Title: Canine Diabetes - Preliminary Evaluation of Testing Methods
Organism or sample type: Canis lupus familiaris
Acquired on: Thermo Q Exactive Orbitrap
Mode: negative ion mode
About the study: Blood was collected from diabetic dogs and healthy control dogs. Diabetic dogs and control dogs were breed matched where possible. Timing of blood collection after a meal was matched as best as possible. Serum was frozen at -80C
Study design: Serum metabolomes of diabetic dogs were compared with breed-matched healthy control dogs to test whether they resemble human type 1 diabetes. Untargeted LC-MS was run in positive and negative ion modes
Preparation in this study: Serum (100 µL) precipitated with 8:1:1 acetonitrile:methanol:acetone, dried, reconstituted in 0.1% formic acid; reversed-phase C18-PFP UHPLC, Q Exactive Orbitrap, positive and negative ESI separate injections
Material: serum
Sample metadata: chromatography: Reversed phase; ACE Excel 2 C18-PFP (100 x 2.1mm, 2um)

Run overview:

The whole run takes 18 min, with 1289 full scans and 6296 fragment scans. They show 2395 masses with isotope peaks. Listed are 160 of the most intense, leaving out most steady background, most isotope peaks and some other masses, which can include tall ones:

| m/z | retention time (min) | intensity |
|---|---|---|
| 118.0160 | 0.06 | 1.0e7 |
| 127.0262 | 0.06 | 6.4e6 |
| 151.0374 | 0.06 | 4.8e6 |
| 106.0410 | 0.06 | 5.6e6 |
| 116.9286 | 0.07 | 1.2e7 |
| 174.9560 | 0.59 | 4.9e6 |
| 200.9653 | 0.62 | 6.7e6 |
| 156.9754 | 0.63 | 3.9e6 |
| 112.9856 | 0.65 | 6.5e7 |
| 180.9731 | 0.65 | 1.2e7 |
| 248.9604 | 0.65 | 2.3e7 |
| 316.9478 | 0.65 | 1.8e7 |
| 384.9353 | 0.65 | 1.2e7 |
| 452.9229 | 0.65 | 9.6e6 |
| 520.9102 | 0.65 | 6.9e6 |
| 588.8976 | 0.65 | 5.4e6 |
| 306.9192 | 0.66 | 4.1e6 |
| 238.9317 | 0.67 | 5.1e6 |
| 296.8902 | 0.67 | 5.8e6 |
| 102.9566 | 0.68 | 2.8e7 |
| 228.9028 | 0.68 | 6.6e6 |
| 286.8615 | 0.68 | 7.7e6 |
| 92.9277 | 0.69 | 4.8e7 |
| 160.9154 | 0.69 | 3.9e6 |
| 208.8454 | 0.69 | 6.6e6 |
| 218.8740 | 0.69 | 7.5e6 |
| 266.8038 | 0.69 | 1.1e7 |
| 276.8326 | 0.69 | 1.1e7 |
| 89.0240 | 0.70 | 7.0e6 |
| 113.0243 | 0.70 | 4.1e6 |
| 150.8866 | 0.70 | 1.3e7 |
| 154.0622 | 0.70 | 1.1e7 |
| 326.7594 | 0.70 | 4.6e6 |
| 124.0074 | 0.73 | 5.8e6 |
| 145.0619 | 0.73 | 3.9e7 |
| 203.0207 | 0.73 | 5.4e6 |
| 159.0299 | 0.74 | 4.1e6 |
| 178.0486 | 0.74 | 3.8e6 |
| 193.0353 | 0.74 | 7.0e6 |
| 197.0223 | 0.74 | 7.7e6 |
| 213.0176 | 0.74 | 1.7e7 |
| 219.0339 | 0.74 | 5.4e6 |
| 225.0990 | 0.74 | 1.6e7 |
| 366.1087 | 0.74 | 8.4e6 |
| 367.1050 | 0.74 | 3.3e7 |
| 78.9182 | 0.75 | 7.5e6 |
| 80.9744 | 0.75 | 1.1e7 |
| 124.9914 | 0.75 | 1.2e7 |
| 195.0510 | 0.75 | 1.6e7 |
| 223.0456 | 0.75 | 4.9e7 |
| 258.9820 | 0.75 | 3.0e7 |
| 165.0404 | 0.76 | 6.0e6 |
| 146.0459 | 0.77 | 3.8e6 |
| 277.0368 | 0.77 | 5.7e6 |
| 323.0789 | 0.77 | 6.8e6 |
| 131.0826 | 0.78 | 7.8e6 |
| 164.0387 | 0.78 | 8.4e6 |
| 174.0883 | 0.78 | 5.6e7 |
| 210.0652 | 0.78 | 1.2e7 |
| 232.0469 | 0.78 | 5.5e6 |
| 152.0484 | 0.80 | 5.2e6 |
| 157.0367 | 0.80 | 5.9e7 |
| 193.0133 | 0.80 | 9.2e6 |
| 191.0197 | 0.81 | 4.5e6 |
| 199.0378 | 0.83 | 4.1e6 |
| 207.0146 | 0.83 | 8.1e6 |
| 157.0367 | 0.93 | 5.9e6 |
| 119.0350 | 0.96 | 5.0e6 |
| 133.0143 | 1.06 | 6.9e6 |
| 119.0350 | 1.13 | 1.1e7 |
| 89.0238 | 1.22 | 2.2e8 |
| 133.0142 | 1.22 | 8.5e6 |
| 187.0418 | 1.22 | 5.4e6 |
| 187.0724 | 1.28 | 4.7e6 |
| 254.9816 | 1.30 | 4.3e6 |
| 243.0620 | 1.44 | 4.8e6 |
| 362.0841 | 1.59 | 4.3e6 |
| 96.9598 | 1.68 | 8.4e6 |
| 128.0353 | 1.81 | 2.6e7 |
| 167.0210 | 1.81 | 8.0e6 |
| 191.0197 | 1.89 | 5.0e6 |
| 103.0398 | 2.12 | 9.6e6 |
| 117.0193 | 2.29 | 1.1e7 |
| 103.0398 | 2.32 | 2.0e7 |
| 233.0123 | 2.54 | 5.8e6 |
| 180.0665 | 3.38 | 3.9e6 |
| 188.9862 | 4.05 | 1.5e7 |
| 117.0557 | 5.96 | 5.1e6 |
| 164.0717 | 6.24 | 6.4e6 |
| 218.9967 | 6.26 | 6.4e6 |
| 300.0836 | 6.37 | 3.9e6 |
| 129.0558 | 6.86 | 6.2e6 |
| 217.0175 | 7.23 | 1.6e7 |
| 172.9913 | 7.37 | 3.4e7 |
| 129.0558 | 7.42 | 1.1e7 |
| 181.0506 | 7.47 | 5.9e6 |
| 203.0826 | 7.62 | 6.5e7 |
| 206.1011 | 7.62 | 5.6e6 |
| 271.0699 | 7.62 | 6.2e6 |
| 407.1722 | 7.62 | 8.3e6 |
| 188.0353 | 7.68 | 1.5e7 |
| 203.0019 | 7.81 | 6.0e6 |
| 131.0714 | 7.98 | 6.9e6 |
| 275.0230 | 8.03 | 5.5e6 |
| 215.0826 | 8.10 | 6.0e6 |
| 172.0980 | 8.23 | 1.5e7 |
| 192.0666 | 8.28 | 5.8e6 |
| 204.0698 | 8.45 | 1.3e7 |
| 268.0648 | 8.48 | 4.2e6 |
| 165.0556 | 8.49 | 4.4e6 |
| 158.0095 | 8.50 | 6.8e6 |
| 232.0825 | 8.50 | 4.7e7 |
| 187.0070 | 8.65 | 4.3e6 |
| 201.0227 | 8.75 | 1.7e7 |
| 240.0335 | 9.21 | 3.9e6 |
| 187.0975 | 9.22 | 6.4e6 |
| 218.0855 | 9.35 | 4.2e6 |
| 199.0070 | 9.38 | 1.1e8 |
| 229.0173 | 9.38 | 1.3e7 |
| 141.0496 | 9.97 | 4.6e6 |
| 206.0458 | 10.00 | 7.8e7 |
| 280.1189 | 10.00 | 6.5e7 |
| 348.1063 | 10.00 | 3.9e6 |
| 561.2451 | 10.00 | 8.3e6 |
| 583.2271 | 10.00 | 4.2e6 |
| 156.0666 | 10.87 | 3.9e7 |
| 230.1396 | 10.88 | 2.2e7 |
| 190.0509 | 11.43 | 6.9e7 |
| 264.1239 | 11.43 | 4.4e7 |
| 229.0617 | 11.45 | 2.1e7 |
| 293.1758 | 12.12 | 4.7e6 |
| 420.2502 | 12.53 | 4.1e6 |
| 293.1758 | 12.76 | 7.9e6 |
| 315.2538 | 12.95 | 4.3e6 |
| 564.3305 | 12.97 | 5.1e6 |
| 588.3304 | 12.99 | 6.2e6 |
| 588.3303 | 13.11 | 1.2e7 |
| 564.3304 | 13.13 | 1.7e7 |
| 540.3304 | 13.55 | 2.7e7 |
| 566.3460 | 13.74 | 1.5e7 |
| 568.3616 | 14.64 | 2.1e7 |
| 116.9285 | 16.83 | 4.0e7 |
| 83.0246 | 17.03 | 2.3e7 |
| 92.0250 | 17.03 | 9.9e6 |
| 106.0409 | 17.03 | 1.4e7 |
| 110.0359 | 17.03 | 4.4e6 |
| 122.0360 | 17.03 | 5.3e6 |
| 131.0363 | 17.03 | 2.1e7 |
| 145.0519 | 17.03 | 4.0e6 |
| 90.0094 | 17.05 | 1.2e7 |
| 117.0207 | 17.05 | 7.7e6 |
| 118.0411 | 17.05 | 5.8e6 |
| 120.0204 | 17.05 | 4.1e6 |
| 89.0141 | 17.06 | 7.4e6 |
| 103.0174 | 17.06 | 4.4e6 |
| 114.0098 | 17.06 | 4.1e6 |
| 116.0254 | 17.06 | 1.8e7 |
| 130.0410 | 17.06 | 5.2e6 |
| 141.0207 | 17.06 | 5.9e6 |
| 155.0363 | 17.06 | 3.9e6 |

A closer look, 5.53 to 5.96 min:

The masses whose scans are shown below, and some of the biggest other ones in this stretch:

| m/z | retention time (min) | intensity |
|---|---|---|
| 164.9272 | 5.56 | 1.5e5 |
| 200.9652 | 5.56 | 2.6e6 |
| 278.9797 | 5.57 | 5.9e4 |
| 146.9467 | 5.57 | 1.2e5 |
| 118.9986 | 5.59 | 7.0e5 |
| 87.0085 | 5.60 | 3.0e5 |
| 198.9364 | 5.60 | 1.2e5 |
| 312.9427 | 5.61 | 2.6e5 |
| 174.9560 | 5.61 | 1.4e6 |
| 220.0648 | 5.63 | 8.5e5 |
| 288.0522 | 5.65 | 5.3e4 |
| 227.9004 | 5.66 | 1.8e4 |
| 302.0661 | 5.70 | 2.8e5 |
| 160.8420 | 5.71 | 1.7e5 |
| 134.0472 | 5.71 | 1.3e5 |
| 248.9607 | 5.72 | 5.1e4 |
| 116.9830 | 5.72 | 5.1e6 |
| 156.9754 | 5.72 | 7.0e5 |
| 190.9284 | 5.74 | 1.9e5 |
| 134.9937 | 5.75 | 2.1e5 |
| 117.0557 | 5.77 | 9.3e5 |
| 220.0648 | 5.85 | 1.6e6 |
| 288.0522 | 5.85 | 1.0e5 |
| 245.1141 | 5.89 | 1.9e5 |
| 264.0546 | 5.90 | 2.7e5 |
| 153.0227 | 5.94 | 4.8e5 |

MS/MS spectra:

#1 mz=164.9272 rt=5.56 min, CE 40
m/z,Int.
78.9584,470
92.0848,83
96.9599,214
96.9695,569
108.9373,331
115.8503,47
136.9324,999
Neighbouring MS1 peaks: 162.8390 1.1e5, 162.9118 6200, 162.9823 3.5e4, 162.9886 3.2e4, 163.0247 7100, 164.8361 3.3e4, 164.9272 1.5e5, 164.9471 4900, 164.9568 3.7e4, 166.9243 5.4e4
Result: Reads as inorganic or metal-containing ion. (p = 0.80)

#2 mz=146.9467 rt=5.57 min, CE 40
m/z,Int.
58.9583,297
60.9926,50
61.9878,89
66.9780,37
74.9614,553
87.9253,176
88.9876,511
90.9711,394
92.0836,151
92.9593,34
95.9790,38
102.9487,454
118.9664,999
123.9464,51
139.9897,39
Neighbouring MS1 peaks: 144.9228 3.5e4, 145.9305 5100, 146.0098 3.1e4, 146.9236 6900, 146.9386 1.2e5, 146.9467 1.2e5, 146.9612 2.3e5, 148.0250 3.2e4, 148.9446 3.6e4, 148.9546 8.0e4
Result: Reads as inorganic or metal-containing ion. (p = 0.80) The spectrum may be mixed.

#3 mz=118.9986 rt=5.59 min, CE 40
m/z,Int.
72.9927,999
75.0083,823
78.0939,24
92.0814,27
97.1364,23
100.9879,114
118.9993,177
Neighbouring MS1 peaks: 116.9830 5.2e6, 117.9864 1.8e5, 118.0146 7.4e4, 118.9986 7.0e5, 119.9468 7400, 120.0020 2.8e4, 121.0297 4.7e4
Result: The ion is C3H3O5-. (p = 1.00).
Peaks:
72.9927 C2HO3- (CH2O2 lost)
75.0083 C2H3O3- (CO2 lost)
100.9879 C3HO4- (H2O lost)
118.9993 precursor

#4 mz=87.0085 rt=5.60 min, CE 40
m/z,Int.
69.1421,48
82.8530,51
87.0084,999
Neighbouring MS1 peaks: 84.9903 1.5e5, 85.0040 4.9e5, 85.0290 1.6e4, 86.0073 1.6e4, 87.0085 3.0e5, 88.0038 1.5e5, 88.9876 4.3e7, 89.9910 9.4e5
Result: Ion formula probably C3H3O3-. This ion alone may not settle the call.

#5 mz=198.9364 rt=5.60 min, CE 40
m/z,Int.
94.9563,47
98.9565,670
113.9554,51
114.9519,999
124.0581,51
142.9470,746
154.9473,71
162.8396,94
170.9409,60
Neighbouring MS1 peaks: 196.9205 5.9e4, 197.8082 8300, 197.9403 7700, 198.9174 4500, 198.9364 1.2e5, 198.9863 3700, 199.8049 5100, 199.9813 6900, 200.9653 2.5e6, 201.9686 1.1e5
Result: Reads as inorganic or metal-containing ion. (p = 0.80)

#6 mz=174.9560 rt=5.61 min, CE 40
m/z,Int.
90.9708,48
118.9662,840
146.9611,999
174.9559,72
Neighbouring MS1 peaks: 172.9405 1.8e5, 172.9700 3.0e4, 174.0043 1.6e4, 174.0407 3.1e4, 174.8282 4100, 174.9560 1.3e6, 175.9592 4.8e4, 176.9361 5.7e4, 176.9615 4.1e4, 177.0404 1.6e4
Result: Probably not a sample metabolite as such: calcium adduct ion, CaC3H3O6-. (p = 0.89)

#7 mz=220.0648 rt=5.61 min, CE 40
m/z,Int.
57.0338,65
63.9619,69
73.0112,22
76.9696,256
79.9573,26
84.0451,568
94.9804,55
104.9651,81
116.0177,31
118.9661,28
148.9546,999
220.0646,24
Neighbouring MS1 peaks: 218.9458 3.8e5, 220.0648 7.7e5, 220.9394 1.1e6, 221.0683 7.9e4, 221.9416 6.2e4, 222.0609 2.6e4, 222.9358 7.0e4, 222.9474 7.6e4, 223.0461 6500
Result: Ion C8H14NO4S-, likely [M-H]- of C8H15NO4S; structure open. Some main peaks are unassigned, so the spectrum may be mixed.

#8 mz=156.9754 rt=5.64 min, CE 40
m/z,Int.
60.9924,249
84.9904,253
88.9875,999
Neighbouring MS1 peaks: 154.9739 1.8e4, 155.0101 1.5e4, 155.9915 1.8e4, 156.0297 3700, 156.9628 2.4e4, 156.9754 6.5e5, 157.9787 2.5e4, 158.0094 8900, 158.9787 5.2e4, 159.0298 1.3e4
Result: Probably not a sample metabolite as such: magnesium adduct ion, MgC5H2O3Na-. (p = 0.51)

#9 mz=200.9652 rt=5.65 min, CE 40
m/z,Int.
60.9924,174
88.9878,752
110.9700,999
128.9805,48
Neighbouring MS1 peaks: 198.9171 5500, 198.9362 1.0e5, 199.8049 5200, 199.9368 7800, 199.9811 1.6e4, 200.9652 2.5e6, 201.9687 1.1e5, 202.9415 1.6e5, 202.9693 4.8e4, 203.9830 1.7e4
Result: Reads as inorganic or metal-containing ion. (p = 0.80)

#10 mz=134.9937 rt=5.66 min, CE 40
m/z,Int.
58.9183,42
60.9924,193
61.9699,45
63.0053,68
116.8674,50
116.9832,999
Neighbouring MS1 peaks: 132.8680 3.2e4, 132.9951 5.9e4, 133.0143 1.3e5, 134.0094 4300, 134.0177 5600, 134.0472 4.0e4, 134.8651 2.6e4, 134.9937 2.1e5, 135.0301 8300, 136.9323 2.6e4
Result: Ion formula probably C3H3O6-. (p = 0.51).
Peaks:
60.9924 CHO3- (C2H2O3 lost)
116.9832 C3HO5- (H2O lost)

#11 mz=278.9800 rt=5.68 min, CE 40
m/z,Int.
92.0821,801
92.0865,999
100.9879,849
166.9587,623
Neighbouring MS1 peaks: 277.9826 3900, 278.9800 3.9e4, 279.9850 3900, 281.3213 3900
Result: Reads as inorganic or metal-containing ion. This scan alone may not settle the call. (p = 0.78)

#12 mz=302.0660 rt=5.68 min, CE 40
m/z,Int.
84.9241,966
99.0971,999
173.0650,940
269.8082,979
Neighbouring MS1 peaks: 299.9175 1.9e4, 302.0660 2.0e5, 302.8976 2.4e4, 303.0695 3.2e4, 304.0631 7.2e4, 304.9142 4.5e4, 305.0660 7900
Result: The ion is C10H13ClN5O4-. This ion alone may not settle the call. Some main peaks are unassigned, so the spectrum may be mixed.

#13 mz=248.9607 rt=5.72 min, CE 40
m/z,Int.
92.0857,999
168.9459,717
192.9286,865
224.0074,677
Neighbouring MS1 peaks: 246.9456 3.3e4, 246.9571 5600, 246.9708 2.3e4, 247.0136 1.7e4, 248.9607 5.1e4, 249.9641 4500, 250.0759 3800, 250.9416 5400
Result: Reads as inorganic or metal-containing ion. This scan alone may not settle the call. (p = 0.78)

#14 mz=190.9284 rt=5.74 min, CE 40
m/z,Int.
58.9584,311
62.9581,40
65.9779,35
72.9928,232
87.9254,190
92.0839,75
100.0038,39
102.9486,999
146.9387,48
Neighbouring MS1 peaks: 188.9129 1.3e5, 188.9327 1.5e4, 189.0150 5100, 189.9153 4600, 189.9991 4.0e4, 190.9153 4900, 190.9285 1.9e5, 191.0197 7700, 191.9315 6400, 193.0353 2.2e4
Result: Reads as inorganic or metal-containing ion. (p = 0.80)

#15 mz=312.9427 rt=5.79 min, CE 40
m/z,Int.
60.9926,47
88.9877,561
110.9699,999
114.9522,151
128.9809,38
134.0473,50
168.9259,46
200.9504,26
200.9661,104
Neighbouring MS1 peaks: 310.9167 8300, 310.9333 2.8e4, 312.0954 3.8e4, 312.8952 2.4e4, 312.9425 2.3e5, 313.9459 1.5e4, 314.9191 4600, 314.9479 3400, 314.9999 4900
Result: Reads as inorganic or metal-containing ion. (p = 0.80)

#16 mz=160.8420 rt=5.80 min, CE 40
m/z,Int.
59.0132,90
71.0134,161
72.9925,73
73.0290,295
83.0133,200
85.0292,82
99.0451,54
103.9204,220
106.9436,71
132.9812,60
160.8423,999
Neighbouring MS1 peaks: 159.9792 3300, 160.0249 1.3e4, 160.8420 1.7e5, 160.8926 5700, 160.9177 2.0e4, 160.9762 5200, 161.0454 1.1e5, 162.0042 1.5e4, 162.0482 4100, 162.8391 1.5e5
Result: Reads as inorganic or metal-containing ion. This scan alone may not settle the call. (p = 0.78)

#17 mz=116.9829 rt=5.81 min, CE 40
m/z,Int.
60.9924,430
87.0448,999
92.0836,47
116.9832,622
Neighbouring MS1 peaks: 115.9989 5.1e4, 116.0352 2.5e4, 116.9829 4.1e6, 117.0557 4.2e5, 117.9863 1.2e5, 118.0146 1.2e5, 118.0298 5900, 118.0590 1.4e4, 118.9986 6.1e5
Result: The ion is C3HO5-.

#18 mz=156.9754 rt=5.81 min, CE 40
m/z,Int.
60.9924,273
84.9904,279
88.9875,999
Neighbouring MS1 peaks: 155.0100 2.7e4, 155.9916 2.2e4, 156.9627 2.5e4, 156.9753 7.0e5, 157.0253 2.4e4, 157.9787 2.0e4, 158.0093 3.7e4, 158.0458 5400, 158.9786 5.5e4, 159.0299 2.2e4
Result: Probably not a sample metabolite as such: magnesium adduct ion, MgC5H2O3Na-. (p = 0.51)

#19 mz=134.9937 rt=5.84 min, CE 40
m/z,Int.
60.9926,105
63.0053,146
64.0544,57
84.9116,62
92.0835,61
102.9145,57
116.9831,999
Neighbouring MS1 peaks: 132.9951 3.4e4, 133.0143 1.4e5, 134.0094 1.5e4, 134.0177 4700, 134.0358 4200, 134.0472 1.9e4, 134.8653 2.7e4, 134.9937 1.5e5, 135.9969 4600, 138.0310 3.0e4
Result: Ion formula probably C3H3O6-. This ion alone may not settle the call. (p = 0.87).
Peaks:
60.9926 CHO3- (C2H2O3 lost)
116.9831 C3HO5- (H2O lost)

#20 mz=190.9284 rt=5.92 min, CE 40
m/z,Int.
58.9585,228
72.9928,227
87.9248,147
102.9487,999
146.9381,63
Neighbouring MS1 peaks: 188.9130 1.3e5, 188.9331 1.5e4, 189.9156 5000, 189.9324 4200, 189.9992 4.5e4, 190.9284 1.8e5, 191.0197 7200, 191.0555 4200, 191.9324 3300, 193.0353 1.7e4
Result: Reads as inorganic or metal-containing ion. (p = 0.80)

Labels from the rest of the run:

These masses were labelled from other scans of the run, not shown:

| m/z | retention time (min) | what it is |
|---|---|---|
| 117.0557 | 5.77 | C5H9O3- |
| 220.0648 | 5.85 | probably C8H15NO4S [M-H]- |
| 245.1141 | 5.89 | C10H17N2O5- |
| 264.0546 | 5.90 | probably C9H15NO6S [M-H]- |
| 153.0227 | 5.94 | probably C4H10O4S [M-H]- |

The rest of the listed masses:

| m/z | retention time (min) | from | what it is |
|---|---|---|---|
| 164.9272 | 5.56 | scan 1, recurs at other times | probably an inorganic or metal-containing ion (perhaps background, or a peak's tail) |
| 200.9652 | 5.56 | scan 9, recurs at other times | probably an inorganic or metal-containing ion (perhaps background, or a peak's tail) |
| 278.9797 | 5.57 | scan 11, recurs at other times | probably an inorganic or metal-containing ion (perhaps background, or a peak's tail) |
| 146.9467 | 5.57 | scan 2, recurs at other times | probably an inorganic or metal-containing ion (perhaps background, or a peak's tail) |
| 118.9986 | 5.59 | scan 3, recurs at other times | C3H3O5- (perhaps background, or a peak's tail) |
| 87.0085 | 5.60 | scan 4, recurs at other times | tentatively C3H3O3- (perhaps background, or a peak's tail) |
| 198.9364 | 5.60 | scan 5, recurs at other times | probably an inorganic or metal-containing ion (perhaps background, or a peak's tail) |
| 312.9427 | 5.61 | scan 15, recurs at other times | probably an inorganic or metal-containing ion (perhaps background, or a peak's tail) |
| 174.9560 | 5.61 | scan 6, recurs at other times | probably a calcium adduct ion (perhaps background, or a peak's tail) |
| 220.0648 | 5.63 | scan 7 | probably C8H15NO4S [M-H]- (the spectrum may be mixed) |
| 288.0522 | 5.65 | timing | probably [M-H+HCOONa]- of the molecule that gives 220.0648 (C8H15NO4S) |
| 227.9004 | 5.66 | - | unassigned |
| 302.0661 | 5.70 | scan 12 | probably C10H13ClN5O4- (the spectrum may be mixed) |
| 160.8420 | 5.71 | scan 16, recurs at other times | probably an inorganic or metal-containing ion (perhaps background, or a peak's tail) |
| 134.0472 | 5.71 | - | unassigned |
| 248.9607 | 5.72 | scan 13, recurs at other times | probably an inorganic or metal-containing ion (perhaps background, or a peak's tail) |
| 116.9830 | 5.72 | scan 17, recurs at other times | probably C3HO5- (perhaps background, or a peak's tail) |
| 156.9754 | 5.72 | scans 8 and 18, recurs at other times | probably a magnesium adduct ion (perhaps background, or a peak's tail) |
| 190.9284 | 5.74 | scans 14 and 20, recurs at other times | probably an inorganic or metal-containing ion (perhaps background, or a peak's tail) |
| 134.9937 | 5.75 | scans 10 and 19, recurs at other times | tentatively C3H3O6- (perhaps background, or a peak's tail) |
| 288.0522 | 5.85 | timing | probably [M-H+HCOONa]- of the molecule that gives 220.0648 (C8H15NO4S) |

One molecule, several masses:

- At 5.63 min, 2 masses probably come from one molecule, C8H15NO4S: 220.0648 [M-H]- and 288.0522 [M-H+HCOONa]-.
- At 5.85 min, 2 masses probably come from one molecule, C8H15NO4S: 220.0648 [M-H]- and 288.0522 [M-H+HCOONa]-.